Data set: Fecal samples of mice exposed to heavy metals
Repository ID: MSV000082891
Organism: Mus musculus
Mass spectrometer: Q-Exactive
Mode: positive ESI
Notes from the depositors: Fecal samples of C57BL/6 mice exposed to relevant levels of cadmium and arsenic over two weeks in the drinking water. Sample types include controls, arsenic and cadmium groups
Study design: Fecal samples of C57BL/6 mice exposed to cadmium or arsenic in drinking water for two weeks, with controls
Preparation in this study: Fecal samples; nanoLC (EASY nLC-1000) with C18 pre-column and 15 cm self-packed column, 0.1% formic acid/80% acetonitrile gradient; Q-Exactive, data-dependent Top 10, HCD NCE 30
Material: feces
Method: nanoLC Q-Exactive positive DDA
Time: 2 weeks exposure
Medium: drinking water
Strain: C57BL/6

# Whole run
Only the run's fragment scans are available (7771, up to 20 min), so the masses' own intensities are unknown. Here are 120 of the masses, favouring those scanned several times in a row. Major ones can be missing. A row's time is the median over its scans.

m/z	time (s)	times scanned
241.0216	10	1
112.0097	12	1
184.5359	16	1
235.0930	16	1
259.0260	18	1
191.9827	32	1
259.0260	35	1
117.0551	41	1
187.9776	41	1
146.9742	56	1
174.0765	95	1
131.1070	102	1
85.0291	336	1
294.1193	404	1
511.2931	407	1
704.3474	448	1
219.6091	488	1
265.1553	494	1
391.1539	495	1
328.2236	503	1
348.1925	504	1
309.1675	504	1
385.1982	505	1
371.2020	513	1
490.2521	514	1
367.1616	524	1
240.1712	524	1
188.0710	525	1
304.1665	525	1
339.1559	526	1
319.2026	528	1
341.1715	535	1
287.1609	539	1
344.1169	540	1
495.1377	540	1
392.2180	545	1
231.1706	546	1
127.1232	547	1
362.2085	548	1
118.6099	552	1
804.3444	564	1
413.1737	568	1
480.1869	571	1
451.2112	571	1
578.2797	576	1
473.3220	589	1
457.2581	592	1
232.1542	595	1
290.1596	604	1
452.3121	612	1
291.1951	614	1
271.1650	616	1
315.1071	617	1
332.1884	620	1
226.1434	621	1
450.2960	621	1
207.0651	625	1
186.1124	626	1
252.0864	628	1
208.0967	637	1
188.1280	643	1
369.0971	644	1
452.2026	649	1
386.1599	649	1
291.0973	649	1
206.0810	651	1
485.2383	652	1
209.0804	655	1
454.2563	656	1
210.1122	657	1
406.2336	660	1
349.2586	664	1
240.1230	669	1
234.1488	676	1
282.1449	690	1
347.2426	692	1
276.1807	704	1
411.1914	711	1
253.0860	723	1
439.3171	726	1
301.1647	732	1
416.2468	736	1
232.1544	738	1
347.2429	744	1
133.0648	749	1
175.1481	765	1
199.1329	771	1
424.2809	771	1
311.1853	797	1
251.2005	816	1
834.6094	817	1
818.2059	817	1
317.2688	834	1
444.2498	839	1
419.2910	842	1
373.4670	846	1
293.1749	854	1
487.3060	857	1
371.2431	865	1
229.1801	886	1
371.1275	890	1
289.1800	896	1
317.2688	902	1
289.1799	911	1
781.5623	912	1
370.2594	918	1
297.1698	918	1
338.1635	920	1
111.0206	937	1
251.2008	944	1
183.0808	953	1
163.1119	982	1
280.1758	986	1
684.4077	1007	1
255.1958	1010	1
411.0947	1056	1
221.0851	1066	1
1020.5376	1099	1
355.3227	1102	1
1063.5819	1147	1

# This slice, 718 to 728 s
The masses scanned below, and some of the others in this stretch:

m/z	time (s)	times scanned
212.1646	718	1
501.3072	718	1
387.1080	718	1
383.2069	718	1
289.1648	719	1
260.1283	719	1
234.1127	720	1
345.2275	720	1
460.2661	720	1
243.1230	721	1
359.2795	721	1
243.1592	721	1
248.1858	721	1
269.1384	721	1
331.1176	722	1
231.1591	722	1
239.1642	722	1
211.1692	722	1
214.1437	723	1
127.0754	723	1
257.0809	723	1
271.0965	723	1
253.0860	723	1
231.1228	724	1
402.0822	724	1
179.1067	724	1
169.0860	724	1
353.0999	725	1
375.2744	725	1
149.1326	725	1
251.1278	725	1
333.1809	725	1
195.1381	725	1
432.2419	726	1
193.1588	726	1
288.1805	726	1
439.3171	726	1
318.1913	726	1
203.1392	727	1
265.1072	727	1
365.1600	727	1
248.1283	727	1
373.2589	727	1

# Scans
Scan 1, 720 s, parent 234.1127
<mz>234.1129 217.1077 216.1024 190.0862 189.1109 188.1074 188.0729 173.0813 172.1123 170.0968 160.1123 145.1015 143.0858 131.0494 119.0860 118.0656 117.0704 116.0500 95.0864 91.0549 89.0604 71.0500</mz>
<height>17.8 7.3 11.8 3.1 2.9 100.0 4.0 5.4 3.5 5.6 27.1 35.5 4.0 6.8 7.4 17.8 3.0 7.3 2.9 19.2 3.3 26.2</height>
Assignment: Ion formula C13H16NO3+; adduct and structure open.
Annotated peaks:
  71.0500 = C4H7O+ loss of C9H9NO2
  91.0549 = C7H7+ loss of C6H9NO3
  116.0500 = C8H6N+ loss of C5H10O3
  118.0656 = C8H8N+ loss of C5H8O3
  119.0860 = C9H11+ loss of C4H5NO3
  131.0494 = C9H7O+ loss of C4H9NO2
  143.0858 = C11H11+ loss of C2H5NO3
  145.1015 = C11H13+ loss of C2H3NO3
  160.1123 = C11H14N+ loss of C2H2O3
  170.0968 = C12H12N+ loss of CH2O2 + H2O
  188.1074 = C12H14NO+ loss of CH2O2
  216.1024 = C13H14NO2+ loss of H2O
  234.1129 = C13H16NO3+ (precursor)

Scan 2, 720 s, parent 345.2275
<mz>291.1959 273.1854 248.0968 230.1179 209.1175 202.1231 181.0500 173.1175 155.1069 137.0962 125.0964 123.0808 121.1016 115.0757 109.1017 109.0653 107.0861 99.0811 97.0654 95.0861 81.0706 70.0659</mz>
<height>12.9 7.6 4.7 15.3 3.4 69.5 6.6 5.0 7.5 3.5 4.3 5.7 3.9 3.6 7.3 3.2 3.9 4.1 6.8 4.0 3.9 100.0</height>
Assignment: Precursor loses 3 H2O to 291.1959. Low-mass fragments fit 109.1017 C8H13+, 97.0654 C6H9O+, 70.0659 C4H8N+. Formula: undetermined. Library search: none.

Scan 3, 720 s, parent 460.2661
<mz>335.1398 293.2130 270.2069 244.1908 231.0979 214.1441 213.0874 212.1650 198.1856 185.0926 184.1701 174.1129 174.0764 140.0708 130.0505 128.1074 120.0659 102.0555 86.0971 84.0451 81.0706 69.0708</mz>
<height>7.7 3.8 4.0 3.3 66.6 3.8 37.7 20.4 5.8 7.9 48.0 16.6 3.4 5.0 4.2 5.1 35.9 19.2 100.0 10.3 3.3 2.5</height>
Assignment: Ion C21H38N3O8+, likely [M+H]+ of C21H37N3O8; structure open.
Annotated peaks:
  84.0451 = C4H6NO+
  86.0971 = C5H12N+
  102.0555 = C4H8NO2+
  120.0659 = C4H10NO3+
  128.1074 = C7H14NO+
  130.0505 = C5H8NO3+
  140.0708 = C7H10NO2+
  174.1129 = C8H16NO3+
  184.1701 = C11H22NO+
  185.0926 = C8H13N2O3+
  198.1856 = C12H24NO+
  212.1650 = C12H22NO2+
  213.0874 = C9H13N2O4+
  231.0979 = C9H15N2O5+

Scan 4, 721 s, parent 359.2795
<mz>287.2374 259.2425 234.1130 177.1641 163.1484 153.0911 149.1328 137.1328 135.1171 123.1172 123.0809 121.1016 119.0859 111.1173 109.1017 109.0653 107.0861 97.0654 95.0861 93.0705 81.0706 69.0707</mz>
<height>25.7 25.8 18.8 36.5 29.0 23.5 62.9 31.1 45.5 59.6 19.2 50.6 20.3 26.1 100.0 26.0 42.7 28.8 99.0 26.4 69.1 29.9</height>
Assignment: Low-mass fragments fit 149.1328 C11H17+, 137.1328 C10H17+, 135.1171 C10H15+, 123.1172 C9H15+, 121.1016 C9H13+, 119.0859 C9H11+, 111.1173 C8H15+, 109.1017 C8H13+, 109.0653 C7H9O+, 107.0861 C8H11+, 97.0654 C6H9O+, 95.0861 C7H11+, 93.0705 C7H9+, 81.0706 C6H9+, 69.0707 C5H9+. Formula: undetermined. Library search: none.

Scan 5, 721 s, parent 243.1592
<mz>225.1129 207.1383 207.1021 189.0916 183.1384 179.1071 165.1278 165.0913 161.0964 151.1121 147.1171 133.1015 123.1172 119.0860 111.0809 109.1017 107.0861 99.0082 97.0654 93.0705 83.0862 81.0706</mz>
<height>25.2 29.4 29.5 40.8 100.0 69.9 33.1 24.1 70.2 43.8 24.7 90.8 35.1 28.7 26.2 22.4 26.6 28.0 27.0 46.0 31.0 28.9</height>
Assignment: Best ion formula, uncertain: C13H23O4+.
Annotated peaks:
  81.0706 = C6H9+ loss of C7H14O4
  83.0862 = C6H11+ loss of C7H12O4
  93.0705 = C7H9+ loss of C6H14O4
  97.0654 = C6H9O+ loss of C7H14O3
  99.0082 = C4H3O3+ loss of C9H20O
  107.0861 = C8H11+ loss of C5H12O4
  109.1017 = C8H13+ loss of C5H10O4
  111.0809 = C7H11O+ loss of C6H12O3
  119.0860 = C9H11+
  123.1172 = C9H15+ loss of C4H8O4
  133.1015 = C10H13+
  147.1171 = C11H15+
  151.1121 = C10H15O+ loss of C3H8O3
  161.0964 = C11H13O+
  165.0913 = C10H13O2+
  165.1278 = C11H17O+ loss of C2H6O3
  179.1071 = C11H15O2+
  183.1384 = C11H19O2+ loss of C2H4O2
  207.1383 = C13H19O2+ loss of 2 H2O

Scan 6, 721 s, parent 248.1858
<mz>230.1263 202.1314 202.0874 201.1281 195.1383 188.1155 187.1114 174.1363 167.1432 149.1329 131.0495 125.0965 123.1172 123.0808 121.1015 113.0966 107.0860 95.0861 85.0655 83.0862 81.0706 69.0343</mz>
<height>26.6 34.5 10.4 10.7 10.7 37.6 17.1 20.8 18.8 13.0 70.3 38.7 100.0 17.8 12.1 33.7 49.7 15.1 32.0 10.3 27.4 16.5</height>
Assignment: Ion C12H26NO4+, likely [M+NH4]+ of C12H22O4; structure open.
Annotated peaks:
  69.0343 = C4H5O+
  81.0706 = C6H9+
  83.0862 = C6H11+ loss of C6H15NO4
  85.0655 = C5H9O+ loss of C7H17NO3
  95.0861 = C7H11+
  107.0860 = C8H11+
  113.0966 = C7H13O+ loss of C5H13NO3
  121.1015 = C9H13+
  123.0808 = C8H11O+
  123.1172 = C9H15+
  125.0965 = C8H13O+
  149.1329 = C11H17+
  167.1432 = C11H19O+
  195.1383 = C12H19O2+ loss of 2 H2O + NH3

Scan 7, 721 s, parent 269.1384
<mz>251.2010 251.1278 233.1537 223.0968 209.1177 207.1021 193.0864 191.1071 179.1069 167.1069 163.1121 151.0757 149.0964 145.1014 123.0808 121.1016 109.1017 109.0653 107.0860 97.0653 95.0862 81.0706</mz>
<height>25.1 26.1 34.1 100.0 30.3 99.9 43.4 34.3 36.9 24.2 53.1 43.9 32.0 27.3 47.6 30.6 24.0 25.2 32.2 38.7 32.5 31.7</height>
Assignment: Ion formula C14H21O5+; adduct and structure open.
Annotated peaks:
  81.0706 = C6H9+ loss of C8H12O5
  95.0862 = C7H11+ loss of C7H10O5
  97.0653 = C6H9O+ loss of C8H12O4
  107.0860 = C8H11+ loss of C6H10O5
  109.0653 = C7H9O+ loss of C7H12O4
  109.1017 = C8H13+ loss of C6H8O5
  121.1016 = C9H13+ loss of C5H8O5
  123.0808 = C8H11O+ loss of C6H10O4
  145.1014 = C11H13+ loss of C3H8O5
  149.0964 = C10H13O+ loss of C4H8O4
  151.0757 = C9H11O2+ loss of C5H10O3
  163.1121 = C11H15O+ loss of C3H6O4
  167.1069 = C10H15O2+ loss of C4H6O3
  179.1069 = C11H15O2+ loss of C3H6O3
  191.1071 = C12H15O2+ loss of C2H6O3
  193.0864 = C11H13O3+ loss of C3H8O2
  207.1021 = C12H15O3+ loss of C2H6O2
  209.1177 = C12H17O3+ loss of C2H4O2
  223.0968 = C12H15O4+ loss of C2H6O
  251.1278 = C14H19O4+ loss of H2O

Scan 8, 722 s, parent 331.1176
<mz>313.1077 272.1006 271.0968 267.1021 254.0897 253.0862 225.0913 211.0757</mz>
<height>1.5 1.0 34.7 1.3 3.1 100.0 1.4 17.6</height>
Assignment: Ion C18H19O6+, likely [M+H]+ of C18H18O6; structure open.
Annotated peaks:
  211.0757 = C14H11O2+ loss of C4H8O4
  253.0862 = C16H13O3+ loss of C2H6O3
  271.0968 = C16H15O4+ loss of C2H4O2

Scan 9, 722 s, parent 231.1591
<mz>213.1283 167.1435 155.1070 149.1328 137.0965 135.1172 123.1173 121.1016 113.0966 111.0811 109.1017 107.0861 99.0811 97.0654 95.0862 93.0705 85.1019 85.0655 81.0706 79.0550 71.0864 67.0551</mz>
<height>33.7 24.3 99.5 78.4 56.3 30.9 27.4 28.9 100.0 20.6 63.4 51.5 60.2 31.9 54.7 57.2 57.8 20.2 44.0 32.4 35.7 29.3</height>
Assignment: Elutes with scan 6, and together they fit one molecule, C12H22O4, as [M+NH4]+ there and [M+H]+ here. That would make the ion C12H23O4+.
Annotated peaks:
  67.0551 = C5H7+ loss of C7H16O4
  71.0864 = C5H11+ loss of C7H12O4
  79.0550 = C6H7+
  81.0706 = C6H9+ loss of C6H14O4
  85.0655 = C5H9O+ loss of C7H14O3
  85.1019 = C6H13+ loss of C6H10O4
  93.0705 = C7H9+
  95.0862 = C7H11+ loss of C5H12O4
  97.0654 = C6H9O+ loss of C6H14O3
  99.0811 = C6H11O+ loss of C6H12O3
  107.0861 = C8H11+
  109.1017 = C8H13+ loss of C4H10O4
  111.0811 = C7H11O+ loss of C5H12O3
  113.0966 = C7H13O+ loss of C5H10O3
  121.1016 = C9H13+
  123.1173 = C9H15+ loss of C3H8O4
  135.1172 = C10H15+
  137.0965 = C9H13O+
  149.1328 = C11H17+
  155.1070 = C9H15O2+ loss of C3H8O2
  167.1435 = C11H19O+ loss of CH2O2 + H2O

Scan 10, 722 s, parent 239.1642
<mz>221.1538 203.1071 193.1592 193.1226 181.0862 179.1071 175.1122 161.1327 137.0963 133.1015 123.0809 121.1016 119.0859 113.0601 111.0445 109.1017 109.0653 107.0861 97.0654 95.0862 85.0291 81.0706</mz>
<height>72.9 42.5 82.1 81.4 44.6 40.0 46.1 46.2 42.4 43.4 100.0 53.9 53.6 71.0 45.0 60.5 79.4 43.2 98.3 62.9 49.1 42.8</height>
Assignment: Ion formula C14H23O3+; adduct and structure open.
Annotated peaks:
  81.0706 = C6H9+ loss of C8H14O3
  85.0291 = C4H5O2+ loss of C10H18O
  95.0862 = C7H11+ loss of C7H12O3
  97.0654 = C6H9O+ loss of C8H14O2
  107.0861 = C8H11+ loss of C6H12O3
  109.0653 = C7H9O+ loss of C7H14O2
  109.1017 = C8H13+ loss of C6H10O3
  111.0445 = C6H7O2+ loss of C8H16O
  113.0601 = C6H9O2+ loss of C8H14O
  119.0859 = C9H11+ loss of C5H12O3
  121.1016 = C9H13+ loss of C5H10O3
  123.0809 = C8H11O+ loss of C6H12O2
  133.1015 = C10H13+ loss of C4H10O3
  137.0963 = C9H13O+ loss of C5H10O2
  161.1327 = C12H17+ loss of C2H6O3
  175.1122 = C12H15O+
  179.1071 = C11H15O2+ loss of C3H8O
  181.0862 = C10H13O3+ loss of C4H10
  193.1226 = C12H17O2+ loss of C2H6O
  193.1592 = C13H21O+ loss of CH2O2
  221.1538 = C14H21O2+ loss of H2O

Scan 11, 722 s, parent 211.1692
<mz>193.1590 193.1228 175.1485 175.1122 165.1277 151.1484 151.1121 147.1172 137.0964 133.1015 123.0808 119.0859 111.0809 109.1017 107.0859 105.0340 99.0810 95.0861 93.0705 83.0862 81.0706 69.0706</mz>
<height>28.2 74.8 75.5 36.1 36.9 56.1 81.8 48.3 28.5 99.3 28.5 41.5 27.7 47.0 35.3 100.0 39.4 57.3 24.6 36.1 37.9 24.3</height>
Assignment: Ion C13H23O2+, likely [M+H]+ of C13H22O2; structure open.
Annotated peaks:
  69.0706 = C5H9+ loss of C8H14O2
  81.0706 = C6H9+ loss of C7H14O2
  83.0862 = C6H11+ loss of C7H12O2
  93.0705 = C7H9+ loss of C6H14O2
  95.0861 = C7H11+ loss of C6H12O2
  99.0810 = C6H11O+ loss of C7H12O
  107.0859 = C8H11+ loss of C5H12O2
  109.1017 = C8H13+ loss of C5H10O2
  111.0809 = C7H11O+ loss of C6H12O
  123.0808 = C8H11O+ loss of C5H12O
  133.1015 = C10H13+
  137.0964 = C9H13O+ loss of C4H10O
  147.1172 = C11H15+
  151.1121 = C10H15O+ loss of C3H8O
  151.1484 = C11H19+ loss of C2H4O2
  165.1277 = C11H17O+ loss of C2H6O
  175.1485 = C13H19+ loss of 2 H2O
  193.1590 = C13H21O+ loss of H2O

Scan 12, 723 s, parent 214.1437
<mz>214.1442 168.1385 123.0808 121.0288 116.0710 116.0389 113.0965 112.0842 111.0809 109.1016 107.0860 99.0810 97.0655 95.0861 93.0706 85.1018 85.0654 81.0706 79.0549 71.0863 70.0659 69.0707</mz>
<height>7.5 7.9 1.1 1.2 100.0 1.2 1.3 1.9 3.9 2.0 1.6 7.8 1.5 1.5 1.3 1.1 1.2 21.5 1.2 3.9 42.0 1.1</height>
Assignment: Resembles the [M+H]+ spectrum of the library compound (CCCCCCCCCCCC(=O)N1CCCC1C(=O)O, m/z 298.2377); the precursor differs by -C6H12. That gives C11H19NO3 ([M+H]+). Probably C6H12 fewer (shorter chain); the site is not known. Treat the relationship as a lead only.
Annotated peaks:
  70.0659 = C4H8N+ loss of C7H12O3
  71.0863 = C5H11+ loss of C6H9NO3
  81.0706 = C6H9+ loss of C5H11NO3
  85.1018 = C6H13+ loss of C5H7NO3
  95.0861 = C7H11+ loss of C4H9NO3
  99.0810 = C6H11O+ loss of C5H9NO2
  109.1016 = C8H13+ loss of C3H7NO3
  116.0710 = C5H10NO2+ loss of C6H10O
  168.1385 = C10H18NO+ loss of CH2O2
  214.1442 = C11H20NO3+ (precursor)

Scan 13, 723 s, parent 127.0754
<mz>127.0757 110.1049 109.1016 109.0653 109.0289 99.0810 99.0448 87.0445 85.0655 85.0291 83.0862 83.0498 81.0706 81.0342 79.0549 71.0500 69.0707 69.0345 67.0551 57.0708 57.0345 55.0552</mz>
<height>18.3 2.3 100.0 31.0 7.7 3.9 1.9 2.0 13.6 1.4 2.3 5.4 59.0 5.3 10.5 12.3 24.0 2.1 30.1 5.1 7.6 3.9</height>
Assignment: Ion C7H11O2+, likely [M+H]+ of C7H10O2; structure open.
Annotated peaks:
  57.0345 = C3H5O+ loss of C4H6O
  57.0708 = C4H9+ loss of C3H2O2
  67.0551 = C5H7+ loss of C2H4O2
  69.0707 = C5H9+ loss of C2H2O2
  71.0500 = C4H7O+ loss of C3H4O
  79.0549 = C6H7+ loss of CH4O2
  81.0342 = C5H5O+ loss of C2H6O
  81.0706 = C6H9+ loss of CH2O2
  83.0498 = C5H7O+ loss of C2H4O
  85.0655 = C5H9O+ loss of C2H2O
  109.0653 = C7H9O+ loss of H2O
  127.0757 = C7H11O2+ (precursor)

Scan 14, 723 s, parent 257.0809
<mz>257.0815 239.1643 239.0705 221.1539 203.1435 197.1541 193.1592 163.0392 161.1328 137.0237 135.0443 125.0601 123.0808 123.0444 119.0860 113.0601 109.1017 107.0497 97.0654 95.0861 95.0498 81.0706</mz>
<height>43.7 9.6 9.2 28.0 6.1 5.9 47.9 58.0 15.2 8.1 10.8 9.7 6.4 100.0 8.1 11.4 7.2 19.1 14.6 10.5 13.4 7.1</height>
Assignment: Tentatively Dihydrodaidzein, O=C1c2ccc(O)cc2OCC1c1ccc(O)cc1 or a related isomer (C15H12O4, [M+H]+).
Annotated peaks:
  95.0498 = C6H7O+ loss of C9H6O3
  107.0497 = C7H7O+ loss of C8H6O3
  123.0444 = C7H7O2+ loss of C8H6O2
  125.0601 = C7H9O2+ loss of C8H4O2
  135.0443 = C8H7O2+ loss of C7H6O2
  137.0237 = C7H5O3+ loss of C8H8O
  163.0392 = C9H7O3+ loss of C6H6O
  239.0705 = C15H11O3+ loss of H2O
  257.0815 = C15H13O4+ (precursor)
Ranked candidates for C15H12O4 [M+H]+:
  Dihydrodaidzein, O=C1c2ccc(O)cc2OCC1c1ccc(O)cc1 (12%)
  Demethyl medicarpin, Oc1ccc2c(c1)OC1c3ccc(O)cc3OCC21 (4%)
  5-hydroxy-3-(4-hydroxyphenyl)-2,3-dihydrochromen-4-one, O=C1c2c(O)cccc2OCC1c1ccc(O)cc1 (3%)
  none of these (81%)

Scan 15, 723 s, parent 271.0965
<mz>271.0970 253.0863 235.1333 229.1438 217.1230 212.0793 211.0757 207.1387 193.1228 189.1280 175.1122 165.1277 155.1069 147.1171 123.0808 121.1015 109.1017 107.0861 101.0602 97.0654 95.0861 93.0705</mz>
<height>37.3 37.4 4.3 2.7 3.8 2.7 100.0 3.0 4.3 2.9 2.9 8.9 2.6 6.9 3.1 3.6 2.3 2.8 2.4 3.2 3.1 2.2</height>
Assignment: Best ion formula, uncertain: C16H15O4+.
Annotated peaks:
  211.0757 = C14H11O2+ loss of C2H4O2
  253.0863 = C16H13O3+ loss of H2O
  271.0970 = C16H15O4+ (precursor)

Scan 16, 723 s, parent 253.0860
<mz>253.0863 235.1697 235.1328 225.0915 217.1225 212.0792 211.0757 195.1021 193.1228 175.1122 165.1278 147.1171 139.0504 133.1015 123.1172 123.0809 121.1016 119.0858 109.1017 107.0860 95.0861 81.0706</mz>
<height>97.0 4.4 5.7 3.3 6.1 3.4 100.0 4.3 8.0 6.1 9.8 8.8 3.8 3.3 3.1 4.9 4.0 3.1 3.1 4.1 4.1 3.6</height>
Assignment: Best ion formula, uncertain: C16H13O3+. Another ion of the same compound would help confirm this.
Annotated peaks:
  211.0757 = C14H11O2+ loss of C2H2O
  253.0863 = C16H13O3+ (precursor)

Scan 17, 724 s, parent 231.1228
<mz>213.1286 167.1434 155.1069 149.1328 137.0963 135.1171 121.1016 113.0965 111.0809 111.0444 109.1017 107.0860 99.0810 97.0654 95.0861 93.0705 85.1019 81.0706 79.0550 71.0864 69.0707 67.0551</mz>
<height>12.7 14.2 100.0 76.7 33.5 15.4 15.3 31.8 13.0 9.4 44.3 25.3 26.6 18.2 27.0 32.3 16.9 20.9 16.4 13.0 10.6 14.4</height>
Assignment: Best ion formula, uncertain: C11H19O5+.
Annotated peaks:
  67.0551 = C5H7+ loss of C6H12O5
  69.0707 = C5H9+ loss of C6H10O5
  71.0864 = C5H11+ loss of C6H8O5
  79.0550 = C6H7+ loss of C5H12O5
  81.0706 = C6H9+ loss of C5H10O5
  85.1019 = C6H13+ loss of C5H6O5
  93.0705 = C7H9+ loss of C4H10O5
  95.0861 = C7H11+ loss of C4H8O5
  97.0654 = C6H9O+ loss of C5H10O4
  99.0810 = C6H11O+ loss of C5H8O4
  107.0860 = C8H11+ loss of C3H8O5
  109.1017 = C8H13+ loss of C3H6O5
  111.0444 = C6H7O2+ loss of C5H12O3
  111.0809 = C7H11O+ loss of C4H8O4
  113.0965 = C7H13O+ loss of C4H6O4
  121.1016 = C9H13+ loss of C2H6O5
  135.1171 = C10H15+ loss of CH4O5
  137.0963 = C9H13O+ loss of C2H6O4
  155.1069 = C9H15O2+ loss of C2H4O3

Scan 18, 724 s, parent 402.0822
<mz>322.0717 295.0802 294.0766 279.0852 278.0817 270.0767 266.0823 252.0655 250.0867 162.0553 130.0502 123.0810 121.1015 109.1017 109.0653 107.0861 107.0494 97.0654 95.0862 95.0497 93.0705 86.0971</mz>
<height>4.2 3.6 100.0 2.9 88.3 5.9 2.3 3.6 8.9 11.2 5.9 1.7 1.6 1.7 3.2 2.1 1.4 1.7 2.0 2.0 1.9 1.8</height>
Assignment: Best ion formula, uncertain: C19H16NO9+.
Annotated peaks:
  130.0502 = C5H8NO3+
  162.0553 = C9H8NO2+
  250.0867 = C16H12NO2+ loss of C3H4O7
  270.0767 = C15H12NO4+ loss of C4H4O5
  278.0817 = C17H12NO3+ loss of C2H4O6
  294.0766 = C17H12NO4+ loss of C2H4O5
  322.0717 = C18H12NO5+ loss of CH4O4

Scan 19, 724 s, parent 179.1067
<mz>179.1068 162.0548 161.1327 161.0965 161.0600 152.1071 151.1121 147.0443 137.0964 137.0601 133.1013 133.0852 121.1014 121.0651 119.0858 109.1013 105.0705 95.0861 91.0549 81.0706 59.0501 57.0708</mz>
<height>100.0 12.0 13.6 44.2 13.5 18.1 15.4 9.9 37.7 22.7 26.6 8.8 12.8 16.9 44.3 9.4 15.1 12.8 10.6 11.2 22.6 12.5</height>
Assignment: Ion C11H15O2+, likely [M+H]+ of C11H14O2; structure open.
Annotated peaks:
  57.0708 = C4H9+ loss of C7H6O2
  59.0501 = C3H7O+ loss of C8H8O
  81.0706 = C6H9+ loss of C5H6O2
  91.0549 = C7H7+ loss of C4H8O2
  95.0861 = C7H11+ loss of C4H4O2
  105.0705 = C8H9+ loss of C3H6O2
  109.1013 = C8H13+ loss of C3H2O2
  119.0858 = C9H11+ loss of C2H4O2
  121.0651 = C8H9O+ loss of C3H6O
  121.1014 = C9H13+ loss of C2H2O2
  133.1013 = C10H13+ loss of CH2O2
  137.0601 = C8H9O2+ loss of C3H6
  137.0964 = C9H13O+ loss of C2H2O
  151.1121 = C10H15O+ loss of CO
  161.0965 = C11H13O+ loss of H2O
  179.1068 = C11H15O2+ (precursor)
Ranked candidates:
  Loliolide, CC1(C)CC(O)CC2(C)OC(=O)C=C12 as [M+H-H2O]+ (19%)
  4a,7-dimethyl-6,8a-dihydro-5H-chromen-2-one, CC1=CC2OC(=O)C=CC2(C)CC1 as [M+H]+ (4%)
  none of these (77%)

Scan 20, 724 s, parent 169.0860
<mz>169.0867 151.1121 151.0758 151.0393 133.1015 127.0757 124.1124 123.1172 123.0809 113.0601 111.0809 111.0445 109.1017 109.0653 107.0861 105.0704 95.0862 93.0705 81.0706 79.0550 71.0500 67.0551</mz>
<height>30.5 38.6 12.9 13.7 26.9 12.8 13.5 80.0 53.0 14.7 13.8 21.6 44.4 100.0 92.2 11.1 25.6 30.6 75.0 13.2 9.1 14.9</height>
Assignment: Ion C9H13O3+, likely [M+H]+ of C9H12O3; structure open.
Annotated peaks:
  67.0551 = C5H7+ loss of C4H6O3
  71.0500 = C4H7O+ loss of C5H6O2
  79.0550 = C6H7+ loss of C3H6O3
  81.0706 = C6H9+ loss of C3H4O3
  93.0705 = C7H9+ loss of C2H4O3
  95.0862 = C7H11+ loss of C2H2O3
  105.0704 = C8H9+ loss of CH2O2 + H2O
  107.0861 = C8H11+ loss of CH2O3
  109.0653 = C7H9O+ loss of C2H4O2
  111.0445 = C6H7O2+ loss of C3H6O
  111.0809 = C7H11O+ loss of C2H2O2
  113.0601 = C6H9O2+ loss of C3H4O
  123.0809 = C8H11O+ loss of CH2O2
  127.0757 = C7H11O2+ loss of C2H2O
  151.0758 = C9H11O2+ loss of H2O
  169.0867 = C9H13O3+ (precursor)

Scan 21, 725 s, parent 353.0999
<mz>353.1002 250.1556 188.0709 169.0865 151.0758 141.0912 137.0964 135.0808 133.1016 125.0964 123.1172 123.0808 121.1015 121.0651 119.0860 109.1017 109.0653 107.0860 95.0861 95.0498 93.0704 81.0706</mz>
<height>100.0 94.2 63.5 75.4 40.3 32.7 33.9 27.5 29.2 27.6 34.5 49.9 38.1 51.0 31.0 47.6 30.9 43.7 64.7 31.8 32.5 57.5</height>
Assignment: Appears at about the same time as scan 8, and together they fit one molecule, C18H18O6, as [M+H]+ there and [M+Na]+ here. From this scan alone: Low-mass fragments fit 133.1016 C10H13+, 123.1172 C9H15+, 121.1015 C9H13+, 119.0860 C9H11+, 109.1017 C8H13+, 107.0860 C8H11+, 95.0861 C7H11+, 95.0498 C6H7O+, 93.0704 C7H9+, 81.0706 C6H9+. Formula: undetermined. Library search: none.

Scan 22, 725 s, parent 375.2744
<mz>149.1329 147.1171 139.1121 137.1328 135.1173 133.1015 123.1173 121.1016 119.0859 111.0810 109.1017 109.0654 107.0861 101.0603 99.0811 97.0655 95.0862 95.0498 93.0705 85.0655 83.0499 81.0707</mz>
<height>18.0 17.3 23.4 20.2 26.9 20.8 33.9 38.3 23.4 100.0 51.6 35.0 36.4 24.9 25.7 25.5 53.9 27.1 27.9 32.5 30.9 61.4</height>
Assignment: Ion C20H39O6+, likely [M+H]+ of C20H38O6; structure open.
Annotated peaks:
  81.0707 = C6H9+
  83.0499 = C5H7O+
  85.0655 = C5H9O+
  93.0705 = C7H9+
  95.0498 = C6H7O+
  95.0862 = C7H11+
  97.0655 = C6H9O+
  99.0811 = C6H11O+
  101.0603 = C5H9O2+
  107.0861 = C8H11+
  109.0654 = C7H9O+
  109.1017 = C8H13+
  111.0810 = C7H11O+
  119.0859 = C9H11+
  121.1016 = C9H13+
  123.1173 = C9H15+
  133.1015 = C10H13+
  135.1173 = C10H15+
  137.1328 = C10H17+
  139.1121 = C9H15O+
  147.1171 = C11H15+
  149.1329 = C11H17+

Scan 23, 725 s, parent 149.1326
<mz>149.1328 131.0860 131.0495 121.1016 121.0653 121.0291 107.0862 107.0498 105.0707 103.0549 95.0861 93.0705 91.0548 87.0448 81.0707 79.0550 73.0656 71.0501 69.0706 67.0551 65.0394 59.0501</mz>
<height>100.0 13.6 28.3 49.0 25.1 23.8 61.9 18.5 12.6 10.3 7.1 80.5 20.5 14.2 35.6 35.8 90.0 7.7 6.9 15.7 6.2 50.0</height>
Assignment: Ion formula C11H17+; adduct and structure open.
Annotated peaks:
  65.0394 = C5H5+ loss of C6H12
  67.0551 = C5H7+ loss of C6H10
  69.0706 = C5H9+ loss of C6H8
  79.0550 = C6H7+ loss of C5H10
  81.0707 = C6H9+ loss of C5H8
  91.0548 = C7H7+ loss of C4H10
  93.0705 = C7H9+ loss of C4H8
  95.0861 = C7H11+ loss of C4H6
  105.0707 = C8H9+ loss of C3H8
  107.0862 = C8H11+ loss of C3H6
  121.1016 = C9H13+ loss of C2H4
  149.1328 = C11H17+ (precursor)

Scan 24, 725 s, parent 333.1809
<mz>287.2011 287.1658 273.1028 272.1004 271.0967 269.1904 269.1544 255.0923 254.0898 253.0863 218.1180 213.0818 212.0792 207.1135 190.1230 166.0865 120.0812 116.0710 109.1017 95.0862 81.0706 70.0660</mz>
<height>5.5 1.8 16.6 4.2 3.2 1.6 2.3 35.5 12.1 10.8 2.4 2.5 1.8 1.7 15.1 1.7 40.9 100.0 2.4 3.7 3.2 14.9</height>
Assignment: Ion C18H25N2O4+, likely [M+H]+ of C18H24N2O4; structure open. Class: Carboxylic acids and derivatives.
Annotated peaks:
  70.0660 = C4H8N+
  116.0710 = C5H10NO2+
  120.0812 = C8H10N+
  190.1230 = C12H16NO+ loss of C6H9NO3

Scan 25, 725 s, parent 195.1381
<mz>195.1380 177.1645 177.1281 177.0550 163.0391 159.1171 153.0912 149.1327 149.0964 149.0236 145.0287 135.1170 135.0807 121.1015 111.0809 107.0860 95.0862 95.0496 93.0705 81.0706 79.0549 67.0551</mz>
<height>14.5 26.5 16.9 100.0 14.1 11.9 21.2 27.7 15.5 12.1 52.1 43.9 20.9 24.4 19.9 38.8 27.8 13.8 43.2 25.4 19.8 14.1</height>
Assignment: Ion formula C12H19O2+; adduct and structure open.
Annotated peaks:
  67.0551 = C5H7+ loss of C7H12O2
  79.0549 = C6H7+ loss of C6H12O2
  81.0706 = C6H9+ loss of C6H10O2
  93.0705 = C7H9+ loss of C5H10O2
  95.0496 = C6H7O+ loss of C6H12O
  95.0862 = C7H11+ loss of C5H8O2
  107.0860 = C8H11+ loss of C4H8O2
  111.0809 = C7H11O+ loss of C5H8O
  121.1015 = C9H13+ loss of C3H6O2
  135.0807 = C9H11O+ loss of C3H8O
  135.1170 = C10H15+ loss of C2H4O2
  149.0964 = C10H13O+ loss of C2H6O
  149.1327 = C11H17+ loss of CH2O2
  153.0912 = C9H13O2+ loss of C3H6
  159.1171 = C12H15+ loss of 2 H2O
  177.1281 = C12H17O+ loss of H2O
  195.1380 = C12H19O2+ (precursor)

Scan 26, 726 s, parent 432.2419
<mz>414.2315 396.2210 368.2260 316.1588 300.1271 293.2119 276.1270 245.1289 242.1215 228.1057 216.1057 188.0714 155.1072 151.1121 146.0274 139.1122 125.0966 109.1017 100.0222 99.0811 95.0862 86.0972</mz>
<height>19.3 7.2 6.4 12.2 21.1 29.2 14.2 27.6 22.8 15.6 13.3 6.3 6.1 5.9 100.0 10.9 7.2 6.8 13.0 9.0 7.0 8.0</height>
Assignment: Ion C21H38NO6S+, likely [M+H]+ of C21H37NO6S; structure open. A better scan would help confirm this.
Annotated peaks:
  86.0972 = C5H12N+
  95.0862 = C7H11+
  99.0811 = C6H11O+
  100.0222 = C4H6NS+
  109.1017 = C8H13+
  125.0966 = C8H13O+
  139.1122 = C9H15O+
  146.0274 = C5H8NO2S+
  151.1121 = C10H15O+
  155.1072 = C9H15O2+
  188.0714 = C11H10NO2+
  216.1057 = C10H18NO2S+
  228.1057 = C11H18NO2S+
  242.1215 = C12H20NO2S+ loss of C9H18O4
  276.1270 = C12H22NO4S+ loss of C9H16O2
  293.2119 = C18H29O3+ loss of C3H9NO3S
  300.1271 = C14H22NO4S+ loss of C7H16O2
  316.1588 = C15H26NO4S+ loss of C6H12O2
  368.2260 = C20H34NO3S+ loss of CH2O2 + H2O
  396.2210 = C21H34NO4S+ loss of 2 H2O
  414.2315 = C21H36NO5S+ loss of H2O
Ranked candidates for C21H37NO6S [M+H]+:
  CCCCCC(O)C(C=CC(=O)CCCCCCCC(=O)O)SCC(N)C(=O)O (in silico) (10%)
  CCCCCC1OC1C(CC(=O)CCCCCCCC(=O)O)SCC(N)C(=O)O (in silico) (6%)
  none of these (84%)

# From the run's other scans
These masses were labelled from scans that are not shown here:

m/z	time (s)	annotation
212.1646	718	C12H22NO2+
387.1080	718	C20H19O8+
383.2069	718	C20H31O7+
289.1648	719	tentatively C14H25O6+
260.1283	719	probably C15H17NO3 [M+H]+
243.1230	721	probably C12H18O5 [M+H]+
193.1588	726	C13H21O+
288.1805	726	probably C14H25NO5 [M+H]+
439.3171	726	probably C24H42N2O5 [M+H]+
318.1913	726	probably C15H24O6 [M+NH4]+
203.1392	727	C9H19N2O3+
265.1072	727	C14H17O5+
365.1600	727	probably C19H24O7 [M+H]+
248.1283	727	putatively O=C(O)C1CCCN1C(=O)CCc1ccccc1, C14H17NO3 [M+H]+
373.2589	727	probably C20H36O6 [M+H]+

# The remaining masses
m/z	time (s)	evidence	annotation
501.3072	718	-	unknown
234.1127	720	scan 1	C13H16NO3+
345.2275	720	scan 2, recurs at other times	unknown (perhaps background, or a peak's tail)
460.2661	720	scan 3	probably C21H37N3O8 [M+H]+
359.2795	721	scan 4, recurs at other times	unknown (perhaps background, or a peak's tail)
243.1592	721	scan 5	tentatively C13H23O4+
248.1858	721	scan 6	probably C12H22O4 [M+NH4]+
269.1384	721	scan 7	C14H21O5+
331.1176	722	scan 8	probably C18H18O6 [M+H]+
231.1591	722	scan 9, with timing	probably [M+H]+ of the molecule that gives 248.1858 (C12H22O4)
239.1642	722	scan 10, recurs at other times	C14H23O3+ (perhaps background, or a peak's tail)
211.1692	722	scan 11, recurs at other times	probably C13H22O2 [M+H]+ (perhaps background, or a peak's tail)
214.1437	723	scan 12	probably C11H19NO3 [M+H]+
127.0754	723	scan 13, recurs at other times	probably C7H10O2 [M+H]+ (perhaps background, or a peak's tail)
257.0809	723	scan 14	tentatively Dihydrodaidzein or an isomer, C15H12O4 [M+H]+
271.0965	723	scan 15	tentatively C16H15O4+
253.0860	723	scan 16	tentatively C16H13O3+
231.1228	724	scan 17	tentatively C11H19O5+
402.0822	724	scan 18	tentatively C19H16NO9+
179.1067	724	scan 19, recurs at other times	probably C11H14O2 [M+H]+ (perhaps background, or a peak's tail)
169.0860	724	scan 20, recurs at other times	probably C9H12O3 [M+H]+ (perhaps background, or a peak's tail)
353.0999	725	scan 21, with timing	probably [M+Na]+ of the molecule that gives 331.1176 (C18H18O6)
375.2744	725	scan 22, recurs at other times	probably C20H38O6 [M+H]+ (perhaps background, or a peak's tail)
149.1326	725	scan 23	C11H17+
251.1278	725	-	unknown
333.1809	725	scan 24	probably C18H24N2O4 [M+H]+
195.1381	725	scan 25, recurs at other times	C12H19O2+ (perhaps background, or a peak's tail)
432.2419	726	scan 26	probably C21H37NO6S [M+H]+

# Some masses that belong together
- At 721 s, 2 masses probably come from one molecule, C12H22O4: 248.1858 [M+NH4]+ and 231.1591 [M+H]+.
- At 722 s, 2 masses probably come from one molecule, C18H18O6: 331.1176 [M+H]+ and 353.0999 [M+Na]+.